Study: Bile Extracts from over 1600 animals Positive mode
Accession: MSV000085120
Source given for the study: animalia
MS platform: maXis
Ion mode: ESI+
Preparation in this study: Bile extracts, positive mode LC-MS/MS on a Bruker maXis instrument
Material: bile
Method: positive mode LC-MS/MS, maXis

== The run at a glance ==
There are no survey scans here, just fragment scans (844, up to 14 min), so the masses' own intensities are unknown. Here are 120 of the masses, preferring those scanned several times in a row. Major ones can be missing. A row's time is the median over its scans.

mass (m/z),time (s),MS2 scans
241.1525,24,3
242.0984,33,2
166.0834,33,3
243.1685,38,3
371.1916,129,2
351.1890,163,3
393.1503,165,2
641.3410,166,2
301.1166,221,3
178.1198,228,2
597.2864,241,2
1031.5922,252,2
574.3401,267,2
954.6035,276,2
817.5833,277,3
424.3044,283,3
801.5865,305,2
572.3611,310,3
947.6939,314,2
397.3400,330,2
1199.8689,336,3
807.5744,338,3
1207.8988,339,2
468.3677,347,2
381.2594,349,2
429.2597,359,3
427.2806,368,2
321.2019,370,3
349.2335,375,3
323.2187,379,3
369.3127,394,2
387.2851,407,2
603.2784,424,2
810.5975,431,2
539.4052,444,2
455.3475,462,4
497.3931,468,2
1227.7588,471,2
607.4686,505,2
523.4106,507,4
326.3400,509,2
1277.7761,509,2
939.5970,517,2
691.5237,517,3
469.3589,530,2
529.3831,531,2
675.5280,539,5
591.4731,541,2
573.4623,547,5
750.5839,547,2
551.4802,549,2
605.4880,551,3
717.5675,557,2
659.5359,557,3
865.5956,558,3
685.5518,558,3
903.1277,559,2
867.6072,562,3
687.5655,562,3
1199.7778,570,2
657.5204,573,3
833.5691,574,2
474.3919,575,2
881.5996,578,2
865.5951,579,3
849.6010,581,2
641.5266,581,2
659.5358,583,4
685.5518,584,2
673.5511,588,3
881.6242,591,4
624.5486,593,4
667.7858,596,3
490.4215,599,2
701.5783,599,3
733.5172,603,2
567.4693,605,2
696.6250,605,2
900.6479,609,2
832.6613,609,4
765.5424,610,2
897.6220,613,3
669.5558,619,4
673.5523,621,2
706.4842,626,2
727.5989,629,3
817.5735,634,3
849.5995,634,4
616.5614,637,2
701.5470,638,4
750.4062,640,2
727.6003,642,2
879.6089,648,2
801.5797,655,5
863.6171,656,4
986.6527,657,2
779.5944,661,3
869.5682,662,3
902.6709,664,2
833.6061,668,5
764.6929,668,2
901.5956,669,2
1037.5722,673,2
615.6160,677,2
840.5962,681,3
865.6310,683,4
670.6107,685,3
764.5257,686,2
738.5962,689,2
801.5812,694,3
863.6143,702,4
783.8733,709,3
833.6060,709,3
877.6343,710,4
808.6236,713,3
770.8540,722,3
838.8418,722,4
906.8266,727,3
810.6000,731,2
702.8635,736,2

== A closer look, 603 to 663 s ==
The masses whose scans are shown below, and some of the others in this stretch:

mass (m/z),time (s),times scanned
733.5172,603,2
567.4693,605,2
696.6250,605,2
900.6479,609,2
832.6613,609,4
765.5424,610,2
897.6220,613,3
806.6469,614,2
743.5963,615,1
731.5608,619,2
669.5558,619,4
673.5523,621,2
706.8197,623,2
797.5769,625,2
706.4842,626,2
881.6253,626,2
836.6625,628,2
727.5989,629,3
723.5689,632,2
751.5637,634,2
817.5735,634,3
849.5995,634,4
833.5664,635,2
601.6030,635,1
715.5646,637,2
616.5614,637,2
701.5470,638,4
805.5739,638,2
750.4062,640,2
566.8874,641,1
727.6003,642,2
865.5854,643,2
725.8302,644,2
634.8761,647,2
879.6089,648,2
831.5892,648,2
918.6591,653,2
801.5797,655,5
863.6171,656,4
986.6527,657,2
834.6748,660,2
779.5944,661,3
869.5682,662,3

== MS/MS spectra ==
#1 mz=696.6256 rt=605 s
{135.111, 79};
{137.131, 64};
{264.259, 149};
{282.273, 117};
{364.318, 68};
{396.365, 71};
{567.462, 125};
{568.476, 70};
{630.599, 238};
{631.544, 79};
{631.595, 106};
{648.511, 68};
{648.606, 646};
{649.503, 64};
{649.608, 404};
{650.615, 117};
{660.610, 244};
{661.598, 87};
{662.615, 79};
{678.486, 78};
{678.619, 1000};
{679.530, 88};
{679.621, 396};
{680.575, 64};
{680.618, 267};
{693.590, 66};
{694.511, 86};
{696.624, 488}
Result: Tentative composition C46H82NO3+.

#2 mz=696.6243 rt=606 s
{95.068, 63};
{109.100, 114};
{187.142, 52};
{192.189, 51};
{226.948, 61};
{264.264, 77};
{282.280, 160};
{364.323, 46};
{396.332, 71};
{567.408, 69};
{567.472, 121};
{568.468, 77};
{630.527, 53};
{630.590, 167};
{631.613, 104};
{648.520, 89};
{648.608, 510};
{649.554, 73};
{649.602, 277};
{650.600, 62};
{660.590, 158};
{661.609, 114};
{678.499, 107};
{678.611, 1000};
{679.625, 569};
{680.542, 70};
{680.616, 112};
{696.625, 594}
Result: Tentatively the lipid Cer 46:6;O2 (C46H81NO3, [M+H]+).
Peak assignments:
109.100: C8H13+
567.472: C38H63O3+ loss of C8H19N
568.468: C37H62NO3+ loss of C9H20
630.590: C45H76N+
678.611: C46H80NO2+ loss of H2O
696.625: precursor

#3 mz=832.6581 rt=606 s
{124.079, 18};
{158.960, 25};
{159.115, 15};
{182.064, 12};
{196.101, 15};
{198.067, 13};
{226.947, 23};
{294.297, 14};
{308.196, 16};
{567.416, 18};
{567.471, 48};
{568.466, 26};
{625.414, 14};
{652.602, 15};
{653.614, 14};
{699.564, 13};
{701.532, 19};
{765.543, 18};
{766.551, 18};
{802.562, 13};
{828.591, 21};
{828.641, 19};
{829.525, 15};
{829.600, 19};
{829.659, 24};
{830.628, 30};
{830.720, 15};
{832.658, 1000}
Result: Tentative composition C48H91NNaO8+. Another ion of the same compound would help confirm this.

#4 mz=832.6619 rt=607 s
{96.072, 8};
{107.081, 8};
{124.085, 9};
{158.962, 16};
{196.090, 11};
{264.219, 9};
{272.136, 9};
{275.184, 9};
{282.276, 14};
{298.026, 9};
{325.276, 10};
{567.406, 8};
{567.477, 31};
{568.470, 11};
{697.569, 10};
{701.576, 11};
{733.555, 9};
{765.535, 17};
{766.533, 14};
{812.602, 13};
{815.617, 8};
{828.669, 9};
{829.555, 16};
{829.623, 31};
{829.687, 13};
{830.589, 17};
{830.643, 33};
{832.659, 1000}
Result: Composition C48H91NNaO8+; not identified further. Another ion of the same compound would help confirm this.

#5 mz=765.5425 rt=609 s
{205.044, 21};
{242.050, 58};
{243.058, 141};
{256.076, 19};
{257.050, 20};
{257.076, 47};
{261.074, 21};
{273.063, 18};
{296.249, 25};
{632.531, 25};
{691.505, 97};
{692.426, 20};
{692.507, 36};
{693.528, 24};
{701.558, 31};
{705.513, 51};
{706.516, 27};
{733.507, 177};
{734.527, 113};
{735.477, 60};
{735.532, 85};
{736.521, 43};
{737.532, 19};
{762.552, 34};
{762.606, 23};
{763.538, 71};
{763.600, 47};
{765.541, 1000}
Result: Tentative composition C42H79NaO8P+. Another ion of the same compound would help confirm this.

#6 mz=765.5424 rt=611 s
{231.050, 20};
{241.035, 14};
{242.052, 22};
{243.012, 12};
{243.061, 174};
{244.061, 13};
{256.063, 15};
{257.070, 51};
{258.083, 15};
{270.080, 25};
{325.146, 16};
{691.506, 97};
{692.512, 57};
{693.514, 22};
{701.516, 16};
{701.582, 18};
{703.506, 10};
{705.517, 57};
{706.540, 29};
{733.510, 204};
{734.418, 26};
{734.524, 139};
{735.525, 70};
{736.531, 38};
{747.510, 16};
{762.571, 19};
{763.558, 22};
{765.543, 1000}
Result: Tentative composition C44H78O8P+. Another ion of the same compound would help confirm this.
Peak assignments:
243.061: C7H16O7P+
701.516: C43H74O5P+ loss of CH2O2 + H2O
705.517: C42H74O6P+ loss of C2H4O2
733.510: C43H74O7P+ loss of CH4O
735.525: C43H76O7P+ loss of CH2O
765.543: precursor

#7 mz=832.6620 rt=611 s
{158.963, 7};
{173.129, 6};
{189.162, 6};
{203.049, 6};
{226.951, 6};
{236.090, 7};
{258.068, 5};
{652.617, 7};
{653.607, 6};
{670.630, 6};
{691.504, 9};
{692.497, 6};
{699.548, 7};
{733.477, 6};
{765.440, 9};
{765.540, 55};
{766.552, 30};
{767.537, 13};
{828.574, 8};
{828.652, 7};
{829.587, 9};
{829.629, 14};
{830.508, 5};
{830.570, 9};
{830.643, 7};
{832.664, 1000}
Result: Tentative composition C48H91NNaO8+. Another ion of the same compound would help confirm this.

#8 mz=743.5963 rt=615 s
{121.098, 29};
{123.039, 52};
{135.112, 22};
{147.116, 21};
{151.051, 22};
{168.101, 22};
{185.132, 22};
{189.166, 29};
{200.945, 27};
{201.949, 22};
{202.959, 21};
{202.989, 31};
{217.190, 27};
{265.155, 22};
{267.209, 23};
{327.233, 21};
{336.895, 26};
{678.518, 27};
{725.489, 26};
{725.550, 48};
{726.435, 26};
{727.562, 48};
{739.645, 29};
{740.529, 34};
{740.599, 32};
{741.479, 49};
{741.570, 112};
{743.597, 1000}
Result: Low-mass fragments fit 147.116 C11H15+.

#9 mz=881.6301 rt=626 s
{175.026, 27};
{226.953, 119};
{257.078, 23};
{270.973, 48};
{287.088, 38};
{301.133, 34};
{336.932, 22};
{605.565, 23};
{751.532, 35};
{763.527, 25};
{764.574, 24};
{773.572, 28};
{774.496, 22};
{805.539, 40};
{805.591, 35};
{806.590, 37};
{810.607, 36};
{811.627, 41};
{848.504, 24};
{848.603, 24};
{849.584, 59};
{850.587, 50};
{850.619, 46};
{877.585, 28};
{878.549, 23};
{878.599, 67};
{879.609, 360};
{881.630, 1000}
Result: Losses from the precursor: CH5N to 850.587, C2H5NO2 to 806.590.

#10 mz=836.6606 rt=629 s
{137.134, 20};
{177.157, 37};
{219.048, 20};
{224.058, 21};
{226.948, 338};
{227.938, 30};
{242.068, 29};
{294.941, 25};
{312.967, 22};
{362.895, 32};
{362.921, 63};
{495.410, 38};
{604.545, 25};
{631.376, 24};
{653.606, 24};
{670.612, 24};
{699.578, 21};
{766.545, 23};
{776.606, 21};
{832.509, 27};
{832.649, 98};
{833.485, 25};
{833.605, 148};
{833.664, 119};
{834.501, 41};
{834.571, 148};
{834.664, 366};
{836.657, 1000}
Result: Composition C47H91NNaO9+; not identified further. Another ion of the same compound would help confirm this.

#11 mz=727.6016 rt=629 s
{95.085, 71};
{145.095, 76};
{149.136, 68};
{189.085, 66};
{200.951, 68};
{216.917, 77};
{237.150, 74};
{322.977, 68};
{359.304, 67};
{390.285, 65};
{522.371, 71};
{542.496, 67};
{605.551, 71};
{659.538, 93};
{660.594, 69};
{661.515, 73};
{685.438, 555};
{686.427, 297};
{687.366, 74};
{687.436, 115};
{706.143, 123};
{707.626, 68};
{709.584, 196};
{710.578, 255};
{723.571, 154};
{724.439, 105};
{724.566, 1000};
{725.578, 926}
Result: Losses from the precursor: H2O to 709.584. Low-mass fragments fit 145.095 C6H13N2O2+, 95.085 C7H11+.

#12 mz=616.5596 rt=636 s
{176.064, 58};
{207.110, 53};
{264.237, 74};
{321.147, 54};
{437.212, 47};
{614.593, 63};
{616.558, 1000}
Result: Tentative composition C40H74NO3+. This scan alone may not settle the call.

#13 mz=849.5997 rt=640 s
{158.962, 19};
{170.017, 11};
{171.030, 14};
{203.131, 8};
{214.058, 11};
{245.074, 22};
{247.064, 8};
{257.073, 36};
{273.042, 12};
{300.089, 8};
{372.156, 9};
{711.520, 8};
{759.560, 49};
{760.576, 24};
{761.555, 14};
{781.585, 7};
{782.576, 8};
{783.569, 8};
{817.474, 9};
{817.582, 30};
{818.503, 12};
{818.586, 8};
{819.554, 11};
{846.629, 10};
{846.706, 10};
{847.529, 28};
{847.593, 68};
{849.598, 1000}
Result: Tentative composition C46H87N2NaO8P+. Another ion of the same compound would help confirm this.

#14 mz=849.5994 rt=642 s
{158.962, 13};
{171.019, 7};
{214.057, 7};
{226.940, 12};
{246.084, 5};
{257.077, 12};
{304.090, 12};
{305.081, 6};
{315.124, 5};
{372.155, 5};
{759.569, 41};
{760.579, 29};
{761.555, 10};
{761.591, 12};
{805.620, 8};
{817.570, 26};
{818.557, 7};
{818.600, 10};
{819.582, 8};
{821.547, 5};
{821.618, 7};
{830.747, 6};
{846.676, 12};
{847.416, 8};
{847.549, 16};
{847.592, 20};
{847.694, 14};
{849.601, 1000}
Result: Losses from the precursor: CH2O to 819.582, CH4O to 817.570.

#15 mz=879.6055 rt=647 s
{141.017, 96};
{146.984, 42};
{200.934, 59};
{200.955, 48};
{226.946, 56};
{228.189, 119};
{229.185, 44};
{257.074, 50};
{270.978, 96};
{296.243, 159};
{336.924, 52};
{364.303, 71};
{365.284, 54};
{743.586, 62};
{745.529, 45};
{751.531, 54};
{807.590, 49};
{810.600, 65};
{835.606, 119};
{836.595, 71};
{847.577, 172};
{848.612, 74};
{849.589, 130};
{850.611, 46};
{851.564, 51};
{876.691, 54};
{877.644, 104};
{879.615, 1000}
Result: Losses from the precursor: CH2O to 849.589, CH4O to 847.577, HNCO to 836.595, CO2 to 835.606.

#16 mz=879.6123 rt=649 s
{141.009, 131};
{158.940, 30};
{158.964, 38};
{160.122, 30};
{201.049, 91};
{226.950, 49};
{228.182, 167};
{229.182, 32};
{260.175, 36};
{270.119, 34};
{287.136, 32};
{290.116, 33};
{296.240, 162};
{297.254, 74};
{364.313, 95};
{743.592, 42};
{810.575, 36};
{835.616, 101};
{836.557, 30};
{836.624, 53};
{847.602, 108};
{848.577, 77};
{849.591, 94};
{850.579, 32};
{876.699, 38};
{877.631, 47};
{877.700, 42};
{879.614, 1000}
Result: Losses from the precursor: CH2O to 849.591, CO2 to 835.616.

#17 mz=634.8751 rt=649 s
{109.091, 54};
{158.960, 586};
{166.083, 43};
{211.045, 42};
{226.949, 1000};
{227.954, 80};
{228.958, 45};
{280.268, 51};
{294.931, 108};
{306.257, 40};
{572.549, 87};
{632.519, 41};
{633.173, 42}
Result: Reads as salt cluster ion.

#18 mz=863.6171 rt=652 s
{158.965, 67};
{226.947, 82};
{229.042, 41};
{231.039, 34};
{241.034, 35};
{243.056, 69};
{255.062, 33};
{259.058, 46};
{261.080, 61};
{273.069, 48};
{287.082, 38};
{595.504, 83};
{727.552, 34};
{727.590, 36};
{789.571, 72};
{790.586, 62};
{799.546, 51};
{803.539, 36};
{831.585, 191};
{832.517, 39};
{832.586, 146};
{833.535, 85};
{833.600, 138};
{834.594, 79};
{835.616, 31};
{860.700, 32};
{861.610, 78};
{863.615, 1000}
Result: Losses from the precursor: CO to 835.616, CH2O to 833.600, CH4O to 831.585.

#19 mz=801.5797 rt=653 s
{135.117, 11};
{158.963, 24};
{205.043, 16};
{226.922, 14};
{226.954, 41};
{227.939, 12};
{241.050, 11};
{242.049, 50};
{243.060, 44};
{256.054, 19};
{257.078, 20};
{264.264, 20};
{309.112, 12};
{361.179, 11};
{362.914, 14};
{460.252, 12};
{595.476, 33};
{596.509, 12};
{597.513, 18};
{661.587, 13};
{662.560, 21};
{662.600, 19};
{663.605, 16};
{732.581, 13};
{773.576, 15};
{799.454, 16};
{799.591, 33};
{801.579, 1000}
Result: Losses from the precursor: CO to 773.576. Low-mass fragments fit 135.117 C10H15+.

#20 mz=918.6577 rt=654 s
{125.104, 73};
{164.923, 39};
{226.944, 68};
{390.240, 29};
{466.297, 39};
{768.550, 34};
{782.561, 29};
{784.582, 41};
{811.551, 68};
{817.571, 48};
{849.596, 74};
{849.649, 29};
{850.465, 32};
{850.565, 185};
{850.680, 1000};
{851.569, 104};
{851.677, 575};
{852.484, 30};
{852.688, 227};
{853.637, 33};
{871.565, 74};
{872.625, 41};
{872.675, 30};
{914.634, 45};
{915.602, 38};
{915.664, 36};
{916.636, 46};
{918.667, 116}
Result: Tentative composition C51H94NNaO9P+. Another ion of the same compound would help confirm this.

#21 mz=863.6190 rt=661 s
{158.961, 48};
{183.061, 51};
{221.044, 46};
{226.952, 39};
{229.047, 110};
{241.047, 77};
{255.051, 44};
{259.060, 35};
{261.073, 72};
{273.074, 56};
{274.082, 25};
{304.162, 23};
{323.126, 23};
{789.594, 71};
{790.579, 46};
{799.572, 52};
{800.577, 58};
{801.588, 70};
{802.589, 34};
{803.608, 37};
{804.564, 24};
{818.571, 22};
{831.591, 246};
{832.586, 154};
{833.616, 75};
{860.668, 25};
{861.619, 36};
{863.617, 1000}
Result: Losses from the precursor: CH4O to 831.591.

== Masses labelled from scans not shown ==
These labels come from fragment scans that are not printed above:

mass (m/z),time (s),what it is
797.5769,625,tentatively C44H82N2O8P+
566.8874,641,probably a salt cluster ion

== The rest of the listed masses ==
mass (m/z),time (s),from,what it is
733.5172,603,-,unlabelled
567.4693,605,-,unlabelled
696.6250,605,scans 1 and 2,"tentatively Cer 46:6;O2, C46H81NO3 [M+H]+"
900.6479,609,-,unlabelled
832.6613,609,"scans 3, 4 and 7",tentatively C48H91NNaO8+
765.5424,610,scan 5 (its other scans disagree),tentatively C42H79NaO8P+
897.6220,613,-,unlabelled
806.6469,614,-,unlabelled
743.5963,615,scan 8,unlabelled
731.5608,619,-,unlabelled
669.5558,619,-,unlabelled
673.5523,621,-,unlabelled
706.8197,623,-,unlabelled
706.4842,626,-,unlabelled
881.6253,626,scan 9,unlabelled
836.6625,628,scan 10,probably C47H91NNaO9+
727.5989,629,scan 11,unlabelled
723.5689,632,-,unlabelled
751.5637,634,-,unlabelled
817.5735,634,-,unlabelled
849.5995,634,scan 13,tentatively C46H87N2NaO8P+
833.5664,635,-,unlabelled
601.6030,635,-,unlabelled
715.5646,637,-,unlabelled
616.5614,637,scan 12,tentatively C40H74NO3+
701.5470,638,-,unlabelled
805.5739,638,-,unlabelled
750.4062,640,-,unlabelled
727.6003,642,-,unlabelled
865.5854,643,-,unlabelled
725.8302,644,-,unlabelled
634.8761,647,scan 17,probably a salt cluster ion
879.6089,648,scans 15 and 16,unlabelled
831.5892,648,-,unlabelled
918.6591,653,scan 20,tentatively C51H94NNaO9P+
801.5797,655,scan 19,unlabelled
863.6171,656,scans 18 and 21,unlabelled
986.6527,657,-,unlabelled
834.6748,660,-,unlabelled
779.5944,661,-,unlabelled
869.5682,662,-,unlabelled